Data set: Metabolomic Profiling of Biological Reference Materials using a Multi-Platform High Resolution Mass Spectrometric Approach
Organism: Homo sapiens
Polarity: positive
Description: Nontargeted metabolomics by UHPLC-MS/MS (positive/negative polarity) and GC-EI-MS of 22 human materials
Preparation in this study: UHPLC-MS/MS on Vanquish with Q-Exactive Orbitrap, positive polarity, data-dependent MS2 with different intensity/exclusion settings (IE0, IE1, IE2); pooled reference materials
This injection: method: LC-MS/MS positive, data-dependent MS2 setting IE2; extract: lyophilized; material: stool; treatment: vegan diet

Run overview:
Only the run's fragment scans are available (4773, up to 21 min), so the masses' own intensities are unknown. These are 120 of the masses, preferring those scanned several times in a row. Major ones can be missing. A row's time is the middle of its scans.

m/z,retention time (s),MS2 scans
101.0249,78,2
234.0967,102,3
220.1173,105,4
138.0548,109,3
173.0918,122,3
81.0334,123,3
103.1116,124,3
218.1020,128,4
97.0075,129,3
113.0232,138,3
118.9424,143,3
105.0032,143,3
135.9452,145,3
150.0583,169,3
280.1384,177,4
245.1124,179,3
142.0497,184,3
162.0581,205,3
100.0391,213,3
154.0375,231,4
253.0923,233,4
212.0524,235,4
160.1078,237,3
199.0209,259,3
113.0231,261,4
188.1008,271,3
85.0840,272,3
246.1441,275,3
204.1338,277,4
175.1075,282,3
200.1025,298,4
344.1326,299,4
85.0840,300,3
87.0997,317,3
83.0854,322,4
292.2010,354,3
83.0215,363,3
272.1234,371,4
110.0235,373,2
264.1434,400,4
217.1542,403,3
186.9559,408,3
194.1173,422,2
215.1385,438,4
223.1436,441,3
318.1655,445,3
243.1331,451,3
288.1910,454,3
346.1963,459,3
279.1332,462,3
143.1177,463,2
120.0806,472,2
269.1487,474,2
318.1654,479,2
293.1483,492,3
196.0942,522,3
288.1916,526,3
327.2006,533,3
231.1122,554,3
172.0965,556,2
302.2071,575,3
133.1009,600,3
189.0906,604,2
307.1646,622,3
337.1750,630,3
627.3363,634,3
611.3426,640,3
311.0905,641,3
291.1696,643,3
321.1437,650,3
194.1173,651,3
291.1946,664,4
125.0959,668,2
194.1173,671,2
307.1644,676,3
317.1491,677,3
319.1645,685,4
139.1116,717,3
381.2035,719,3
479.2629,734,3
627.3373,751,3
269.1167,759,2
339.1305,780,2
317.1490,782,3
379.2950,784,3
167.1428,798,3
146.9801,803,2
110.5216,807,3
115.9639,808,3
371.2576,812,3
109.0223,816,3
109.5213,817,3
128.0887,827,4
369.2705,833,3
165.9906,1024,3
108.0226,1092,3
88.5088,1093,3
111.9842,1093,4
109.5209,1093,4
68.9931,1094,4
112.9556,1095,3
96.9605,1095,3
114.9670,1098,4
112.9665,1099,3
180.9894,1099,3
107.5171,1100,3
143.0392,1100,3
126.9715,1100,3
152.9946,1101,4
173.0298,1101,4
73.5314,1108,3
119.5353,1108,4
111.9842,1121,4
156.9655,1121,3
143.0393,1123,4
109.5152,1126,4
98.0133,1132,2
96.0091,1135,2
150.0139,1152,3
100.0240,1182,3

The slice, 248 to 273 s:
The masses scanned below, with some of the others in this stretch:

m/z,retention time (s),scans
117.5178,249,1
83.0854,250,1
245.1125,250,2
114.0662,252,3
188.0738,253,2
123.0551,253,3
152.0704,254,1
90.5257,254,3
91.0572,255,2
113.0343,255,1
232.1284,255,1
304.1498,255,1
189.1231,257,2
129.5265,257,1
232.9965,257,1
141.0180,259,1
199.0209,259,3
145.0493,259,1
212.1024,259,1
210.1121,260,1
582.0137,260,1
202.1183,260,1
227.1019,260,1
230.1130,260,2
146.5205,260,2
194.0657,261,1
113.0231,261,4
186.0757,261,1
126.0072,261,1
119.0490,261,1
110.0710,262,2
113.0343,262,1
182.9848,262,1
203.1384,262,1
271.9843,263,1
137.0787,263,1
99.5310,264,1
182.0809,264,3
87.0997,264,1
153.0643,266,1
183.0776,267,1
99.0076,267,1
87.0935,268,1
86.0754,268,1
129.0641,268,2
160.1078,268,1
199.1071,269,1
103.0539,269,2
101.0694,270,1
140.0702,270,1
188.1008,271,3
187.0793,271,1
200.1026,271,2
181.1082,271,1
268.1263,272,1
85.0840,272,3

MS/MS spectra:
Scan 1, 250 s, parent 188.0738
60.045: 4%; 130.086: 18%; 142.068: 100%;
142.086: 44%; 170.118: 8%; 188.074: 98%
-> Best ion formula, uncertain: C8H14NO2S+. Likely class: Carboxylic acids and derivatives.
Fragment ions:
188.074 precursor
142.086 C7H12NO2+ loss of CH2S
142.068 C7H12NS+ loss of CH2O2
130.086 C6H12NO2+ loss of C2H2S
60.045 C2H6NO+ loss of C6H8OS

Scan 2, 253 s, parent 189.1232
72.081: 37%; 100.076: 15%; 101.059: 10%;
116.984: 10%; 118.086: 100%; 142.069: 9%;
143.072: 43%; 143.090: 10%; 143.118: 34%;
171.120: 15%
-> C8H17N2O3+; most likely C8H16N2O3 as [M+H]+. No structure assigned. Likely class: Carboxylic acids and derivatives.
Candidates for C8H16N2O3 [M+H]+, with the chance of each:
Ala-Val, CC(N)C(=O)NC(C(=O)O)C(C)C 0.25
CCCC(NC(=O)C(C)N)C(=O)O 0.12
none of these 0.63
Fragment ions:
143.118 C7H15N2O+ loss of CH2O2
118.086 C5H12NO2+ loss of C3H5NO
101.059 C5H9O2+ loss of C3H8N2O
100.076 C5H10NO+ loss of C3H7NO2
72.081 C4H10N+ loss of C4H7NO3

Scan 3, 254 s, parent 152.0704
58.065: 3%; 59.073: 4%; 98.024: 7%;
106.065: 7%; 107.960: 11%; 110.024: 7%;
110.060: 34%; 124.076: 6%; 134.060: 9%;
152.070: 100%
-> The ion is C8H10NO2+.
Candidates for C8H11NO3 [M+H-H2O]+, with the chance of each:
1-(2-hydroxy-2-methylpropyl)pyrrole-2,5-dione, CC(C)(O)CN1C(=O)C=CC1=O 0.16
1-(3-hydroxybutan-2-yl)pyrrole-2,5-dione, CC(O)C(C)N1C(=O)C=CC1=O 0.03
none of these 0.81
Fragment ions:
152.070 precursor
134.060 C8H8NO+ loss of H2O
124.076 C7H10NO+ loss of CO
110.060 C6H8NO+ loss of C2H2O
110.024 C5H4NO2+ loss of C3H6
106.065 C7H8N+ loss of CH2O2
98.024 C4H4NO2+ loss of C4H6

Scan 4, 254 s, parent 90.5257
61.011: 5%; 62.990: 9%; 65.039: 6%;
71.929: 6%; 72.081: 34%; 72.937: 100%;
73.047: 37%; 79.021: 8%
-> Formula: undetermined. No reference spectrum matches.

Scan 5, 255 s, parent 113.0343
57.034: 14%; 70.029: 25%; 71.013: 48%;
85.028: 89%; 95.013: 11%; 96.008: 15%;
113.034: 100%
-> C4H5N2O2+; most likely C4H4N2O2 as [M+H]+. No structure assigned.
Fragment ions:
113.034 precursor
96.008 C4H2NO2+ loss of NH3
71.013 C3H3O2+ loss of CH2N2
70.029 C3H4NO+ loss of HNCO
57.034 C3H5O+ loss of CN2O

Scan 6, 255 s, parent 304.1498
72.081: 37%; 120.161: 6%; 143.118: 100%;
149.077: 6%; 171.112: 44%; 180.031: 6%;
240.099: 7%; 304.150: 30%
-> C12H22N3O6+; most likely C12H21N3O6 as [M+H]+. No structure assigned. Likely class: Polypeptides.
Candidates for C12H21N3O6 [M+H]+, with the chance of each:
Val-Ala-Asp, CC(NC(=O)C(N)C(C)C)C(=O)NC(CC(=O)O)C(=O)O 0.08
Ala-Val-Asp, CC(N)C(=O)NC(C(=O)NC(CC(=O)O)C(=O)O)C(C)C 0.03
none of these 0.89
Fragment ions:
304.150 precursor
171.112 C8H15N2O2+ loss of C4H7NO4
143.118 C7H15N2O+ loss of C5H7NO5
72.081 C4H10N+

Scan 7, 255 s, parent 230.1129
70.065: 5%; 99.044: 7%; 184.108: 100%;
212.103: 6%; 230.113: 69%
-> C9H16N3O4+; most likely C9H15N3O4 as [M+H]+. No structure assigned. Likely class: Carboxylic acids and derivatives.
Fragment ions:
230.113 precursor
212.103 C9H14N3O3+ loss of H2O
184.108 C8H14N3O2+ loss of CH2O2
99.044 C5H7O2+ loss of C4H9N3O2
70.065 C4H8N+ loss of C5H8N2O4

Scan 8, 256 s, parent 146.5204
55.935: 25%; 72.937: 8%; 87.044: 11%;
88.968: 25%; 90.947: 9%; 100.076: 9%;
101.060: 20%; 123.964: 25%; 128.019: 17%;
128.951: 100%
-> Formula: undetermined. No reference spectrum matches.

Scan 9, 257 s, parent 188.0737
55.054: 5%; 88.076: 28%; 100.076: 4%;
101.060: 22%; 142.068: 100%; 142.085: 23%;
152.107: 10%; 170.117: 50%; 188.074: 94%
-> Best ion formula, uncertain: C8H14NO2S+. Likely class: Carboxylic acids and derivatives.
Fragment ions:
188.074 precursor
142.085 C7H12NO2+ loss of CH2S
142.068 C7H12NS+ loss of CH2O2
101.060 C5H9O2+ loss of C3H5NS
100.076 C5H10NO+ loss of C3H4OS
88.076 C4H10NO+ loss of C4H4OS
55.054 C4H7+ loss of C4H7NO2S

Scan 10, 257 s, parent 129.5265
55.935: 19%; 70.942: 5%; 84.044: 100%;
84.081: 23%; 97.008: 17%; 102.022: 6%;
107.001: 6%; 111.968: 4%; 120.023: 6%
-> Formula: undetermined. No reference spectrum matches.

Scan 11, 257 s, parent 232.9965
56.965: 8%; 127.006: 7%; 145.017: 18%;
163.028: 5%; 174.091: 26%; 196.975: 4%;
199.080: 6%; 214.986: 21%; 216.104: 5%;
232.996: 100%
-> Losses from the precursor: H2O to 214.986, 2 H2O to 196.975, C6H8O6 to 56.965. Formula: undetermined. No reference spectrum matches.

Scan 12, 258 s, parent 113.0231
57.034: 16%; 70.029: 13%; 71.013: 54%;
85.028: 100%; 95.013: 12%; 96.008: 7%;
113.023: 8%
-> The ion is C5H5O3+.
Fragment ions:
113.023 precursor
95.013 C5H3O2+ loss of H2O
85.028 C4H5O2+ loss of CO
71.013 C3H3O2+ loss of C2H2O
57.034 C3H5O+ loss of C2O2

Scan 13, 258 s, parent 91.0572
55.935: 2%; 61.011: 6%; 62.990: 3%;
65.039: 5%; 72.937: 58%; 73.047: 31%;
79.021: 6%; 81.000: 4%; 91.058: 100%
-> Losses from the precursor: H2O to 73.047. Formula: undetermined. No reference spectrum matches.

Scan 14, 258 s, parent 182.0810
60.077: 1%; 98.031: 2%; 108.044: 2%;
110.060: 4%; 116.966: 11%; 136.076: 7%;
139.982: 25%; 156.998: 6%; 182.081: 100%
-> The ion is C9H12NO3+. A better scan would help confirm this.

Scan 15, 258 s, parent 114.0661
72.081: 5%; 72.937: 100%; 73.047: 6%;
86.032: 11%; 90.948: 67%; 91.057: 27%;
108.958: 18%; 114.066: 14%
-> The ion is C4H8N3O+. A better scan would help confirm this. Much of the strong signal is not assigned to this ion.

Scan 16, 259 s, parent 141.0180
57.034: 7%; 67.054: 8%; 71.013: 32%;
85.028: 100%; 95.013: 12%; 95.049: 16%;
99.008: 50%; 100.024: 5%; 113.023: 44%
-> The ion is C6H5O4+.
Fragment ions:
113.023 C5H5O3+ loss of CO
99.008 C4H3O3+ loss of C2H2O
95.013 C5H3O2+ loss of CH2O2
85.028 C4H5O2+ loss of C2O2
71.013 C3H3O2+ loss of C3H2O2
57.034 C3H5O+ loss of C3O3

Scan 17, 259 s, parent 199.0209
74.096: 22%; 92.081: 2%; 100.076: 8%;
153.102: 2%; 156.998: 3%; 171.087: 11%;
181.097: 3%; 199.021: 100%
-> The ion is C6H8NaO6+. Another ion of the same compound would help confirm this.

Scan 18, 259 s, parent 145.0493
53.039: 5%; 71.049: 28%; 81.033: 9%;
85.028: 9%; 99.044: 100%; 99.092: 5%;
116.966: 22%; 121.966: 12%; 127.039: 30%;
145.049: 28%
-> The ion is C6H9O4+.
Fragment ions:
145.049 precursor
127.039 C6H7O3+ loss of H2O
99.044 C5H7O2+ loss of CH2O2
85.028 C4H5O2+ loss of C2H4O2
81.033 C5H5O+ loss of CH2O2 + H2O
71.049 C4H7O+ loss of C2H2O3
53.039 C4H5+ loss of C2H4O4

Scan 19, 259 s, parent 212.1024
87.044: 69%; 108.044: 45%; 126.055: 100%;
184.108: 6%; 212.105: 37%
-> Best ion formula, uncertain: C9H14N3O3+.
Fragment ions:
212.105 precursor
184.108 C8H14N3O2+ loss of CO
126.055 C6H8NO2+ loss of C3H6N2O
108.044 C6H6NO+ loss of C3H8N2O2
87.044 C4H7O2+ loss of C5H7N3O

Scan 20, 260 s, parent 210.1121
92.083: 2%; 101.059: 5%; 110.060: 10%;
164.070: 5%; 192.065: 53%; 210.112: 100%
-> Best ion formula, uncertain: C11H16NO3+.

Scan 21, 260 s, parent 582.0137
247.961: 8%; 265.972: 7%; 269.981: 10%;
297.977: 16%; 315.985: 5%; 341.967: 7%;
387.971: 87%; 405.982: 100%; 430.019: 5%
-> Likely inorganic or metal-containing ion.

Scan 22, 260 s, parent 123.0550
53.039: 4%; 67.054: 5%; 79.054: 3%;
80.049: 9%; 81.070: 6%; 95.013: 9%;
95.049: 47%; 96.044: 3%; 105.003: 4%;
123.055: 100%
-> The ion is C6H7N2O+.

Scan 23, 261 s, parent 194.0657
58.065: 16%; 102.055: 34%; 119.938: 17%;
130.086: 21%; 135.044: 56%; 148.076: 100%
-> Best ion formula, uncertain: C6H12NO6+. Another ion of the same compound would help confirm this.

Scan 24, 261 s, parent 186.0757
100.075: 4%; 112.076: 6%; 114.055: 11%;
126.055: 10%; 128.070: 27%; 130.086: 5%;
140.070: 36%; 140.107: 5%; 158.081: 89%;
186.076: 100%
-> The ion is C8H12NO4+.
Fragment ions:
186.076 precursor
158.081 C7H12NO3+ loss of CO
140.070 C7H10NO2+ loss of CH2O2
130.086 C6H12NO2+ loss of C2O2
128.070 C6H10NO2+ loss of C2H2O2
126.055 C6H8NO2+ loss of C2H4O2
114.055 C5H8NO2+ loss of C3H4O2
112.076 C6H10NO+ loss of C2H2O3
100.075 C5H10NO+ loss of C3H2O3

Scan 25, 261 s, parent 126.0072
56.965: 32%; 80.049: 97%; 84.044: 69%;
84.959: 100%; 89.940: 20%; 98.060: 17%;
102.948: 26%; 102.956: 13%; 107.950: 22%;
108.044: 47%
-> Formula: undetermined. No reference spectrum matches.

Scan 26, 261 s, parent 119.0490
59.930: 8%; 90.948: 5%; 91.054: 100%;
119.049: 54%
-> The ion is C8H7O+. May be an in-source fragment.
Fragment ions:
119.049 precursor
91.054 C7H7+ loss of CO

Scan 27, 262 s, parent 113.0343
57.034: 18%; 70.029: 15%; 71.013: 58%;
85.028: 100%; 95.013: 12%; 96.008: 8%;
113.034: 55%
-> C4H5N2O2+; most likely C4H4N2O2 as [M+H]+. No structure assigned.

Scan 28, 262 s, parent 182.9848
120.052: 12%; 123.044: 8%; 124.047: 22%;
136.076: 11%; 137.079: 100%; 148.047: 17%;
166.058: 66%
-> Formula: undetermined. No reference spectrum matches.

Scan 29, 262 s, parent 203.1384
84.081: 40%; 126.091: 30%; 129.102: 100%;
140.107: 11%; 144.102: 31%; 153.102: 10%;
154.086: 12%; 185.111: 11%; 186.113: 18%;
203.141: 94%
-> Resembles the [M+H]+ spectrum of N-alpha-acetyllysine (CC(O)=NC(CCCCN)C(=O)O, m/z 189.1234); the precursor differs by +CH2. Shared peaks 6, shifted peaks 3. Likely C9H18N2O3, observed as [M+H]+. Treat the relationship as a lead only.
Fragment ions:
203.141 precursor
186.113 C9H16NO3+ loss of NH3
154.086 C8H12NO2+
153.102 C8H13N2O+
144.102 C7H14NO2+ loss of C2H5NO
140.107 C8H14NO+ loss of CH5NO2
129.102 C6H13N2O+ loss of C3H6O2
126.091 C7H12NO+ loss of C2H7NO2
84.081 C5H10N+ loss of C4H9NO3

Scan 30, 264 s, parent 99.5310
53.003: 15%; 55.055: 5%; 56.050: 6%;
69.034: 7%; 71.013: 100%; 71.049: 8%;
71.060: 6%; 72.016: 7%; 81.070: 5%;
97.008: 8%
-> Formula: undetermined. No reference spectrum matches.

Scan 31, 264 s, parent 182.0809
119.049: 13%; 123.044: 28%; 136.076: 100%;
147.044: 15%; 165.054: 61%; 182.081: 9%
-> Level 2: Tyrosine | C9H11NO3 | [M+H]+ | c1cc(CC(N)C(=O)O)ccc1O. Compound class: Carboxylic acids and derivatives.
Fragment ions:
182.081 precursor
165.054 C9H9O3+ loss of NH3
147.044 C9H7O2+ loss of H2O + NH3
136.076 C8H10NO+ loss of CH2O2
123.044 C7H7O2+ loss of C2H5NO
119.049 C8H7O+ loss of CH5NO2

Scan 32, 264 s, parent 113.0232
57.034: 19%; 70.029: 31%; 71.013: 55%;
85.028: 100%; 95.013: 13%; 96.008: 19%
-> The ion is C5H5O3+. A better scan would help confirm this.
Candidates for C5H4O3 [M+H]+, with the chance of each:
1,4-dioxepin-5-one, O=C1C=COC=CO1 0.35
pent-1-ene-1,3,4-trione, CC(=O)C(=O)C=C=O 0.04
5-methylideneoxolane-2,4-dione, C=C1OC(=O)CC1=O 0.04
none of these 0.57
Fragment ions:
95.013 C5H3O2+ loss of H2O
85.028 C4H5O2+ loss of CO
71.013 C3H3O2+ loss of C2H2O
57.034 C3H5O+ loss of C2O2

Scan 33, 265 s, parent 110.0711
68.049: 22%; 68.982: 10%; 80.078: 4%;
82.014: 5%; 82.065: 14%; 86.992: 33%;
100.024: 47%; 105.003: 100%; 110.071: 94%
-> C5H8N3+; most likely C5H7N3 as [M+H]+. No structure assigned.

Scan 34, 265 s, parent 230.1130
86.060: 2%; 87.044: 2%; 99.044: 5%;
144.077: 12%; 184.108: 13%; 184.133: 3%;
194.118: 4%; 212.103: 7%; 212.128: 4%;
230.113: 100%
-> C9H16N3O4+; most likely C9H15N3O4 as [M+H]+. No structure assigned.
Fragment ions:
230.113 precursor
212.103 C9H14N3O3+ loss of H2O
184.108 C8H14N3O2+ loss of CH2O2
144.077 C5H10N3O2+ loss of C4H6O2
99.044 C5H7O2+ loss of C4H9N3O2
87.044 C4H7O2+ loss of C5H9N3O2
86.060 C4H8NO+ loss of C5H8N2O3

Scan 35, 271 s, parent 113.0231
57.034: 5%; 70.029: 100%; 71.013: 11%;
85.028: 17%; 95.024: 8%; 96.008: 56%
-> The ion is C5H5O3+. A better scan would help confirm this.

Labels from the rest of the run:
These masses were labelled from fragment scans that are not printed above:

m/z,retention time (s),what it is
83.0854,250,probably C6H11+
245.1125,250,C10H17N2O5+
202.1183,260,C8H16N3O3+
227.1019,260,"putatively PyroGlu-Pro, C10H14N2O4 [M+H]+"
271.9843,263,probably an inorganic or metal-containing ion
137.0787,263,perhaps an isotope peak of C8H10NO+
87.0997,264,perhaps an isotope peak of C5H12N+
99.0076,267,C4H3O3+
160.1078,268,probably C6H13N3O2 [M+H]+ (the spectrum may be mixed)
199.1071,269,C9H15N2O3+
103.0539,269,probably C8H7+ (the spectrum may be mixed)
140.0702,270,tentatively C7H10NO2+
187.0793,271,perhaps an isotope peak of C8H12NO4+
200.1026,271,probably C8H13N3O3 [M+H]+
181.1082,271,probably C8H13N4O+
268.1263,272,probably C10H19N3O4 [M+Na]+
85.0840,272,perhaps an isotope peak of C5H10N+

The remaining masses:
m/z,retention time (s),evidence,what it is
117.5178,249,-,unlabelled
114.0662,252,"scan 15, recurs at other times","probably C4H8N3O+ (the spectrum may be mixed) (perhaps background, or a peak's tail)"
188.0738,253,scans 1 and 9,tentatively C8H14NO2S+
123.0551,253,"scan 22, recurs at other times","probably C6H7N2O+ (perhaps background, or a peak's tail)"
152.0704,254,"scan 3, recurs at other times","C8H10NO2+ (perhaps background, or a peak's tail)"
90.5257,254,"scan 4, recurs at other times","unlabelled (perhaps background, or a peak's tail)"
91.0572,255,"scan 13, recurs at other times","unlabelled (perhaps background, or a peak's tail)"
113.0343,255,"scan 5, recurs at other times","probably C4H4N2O2 [M+H]+ (perhaps background, or a peak's tail)"
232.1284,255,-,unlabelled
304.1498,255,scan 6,probably C12H21N3O6 [M+H]+
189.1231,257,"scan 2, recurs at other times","probably C8H16N2O3 [M+H]+ (perhaps background, or a peak's tail)"
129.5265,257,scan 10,unlabelled
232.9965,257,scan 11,unlabelled
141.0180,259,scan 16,C6H5O4+
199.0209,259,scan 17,probably C6H8NaO6+
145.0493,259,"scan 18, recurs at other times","C6H9O4+ (perhaps background, or a peak's tail)"
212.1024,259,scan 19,tentatively C9H14N3O3+
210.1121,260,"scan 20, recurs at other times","tentatively C11H16NO3+ (perhaps background, or a peak's tail)"
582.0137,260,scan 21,probably an inorganic or metal-containing ion
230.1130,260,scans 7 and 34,probably C9H15N3O4 [M+H]+
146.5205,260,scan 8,unlabelled
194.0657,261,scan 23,tentatively C6H12NO6+
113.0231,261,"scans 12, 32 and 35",C5H5O3+
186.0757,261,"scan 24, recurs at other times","C8H12NO4+ (perhaps background, or a peak's tail)"
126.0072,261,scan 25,unlabelled
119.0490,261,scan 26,C8H7O+
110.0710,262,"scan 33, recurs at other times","probably C5H7N3 [M+H]+ (perhaps background, or a peak's tail)"
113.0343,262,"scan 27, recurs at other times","probably C4H4N2O2 [M+H]+ (perhaps background, or a peak's tail)"
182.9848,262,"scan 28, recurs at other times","unlabelled (perhaps background, or a peak's tail)"
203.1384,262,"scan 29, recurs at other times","probably C9H18N2O3 [M+H]+ (perhaps background, or a peak's tail)"
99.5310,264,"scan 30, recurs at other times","unlabelled (perhaps background, or a peak's tail)"
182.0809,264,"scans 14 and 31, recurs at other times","putatively Tyrosine, C9H11NO3 [M+H]+ (perhaps background, or a peak's tail)"
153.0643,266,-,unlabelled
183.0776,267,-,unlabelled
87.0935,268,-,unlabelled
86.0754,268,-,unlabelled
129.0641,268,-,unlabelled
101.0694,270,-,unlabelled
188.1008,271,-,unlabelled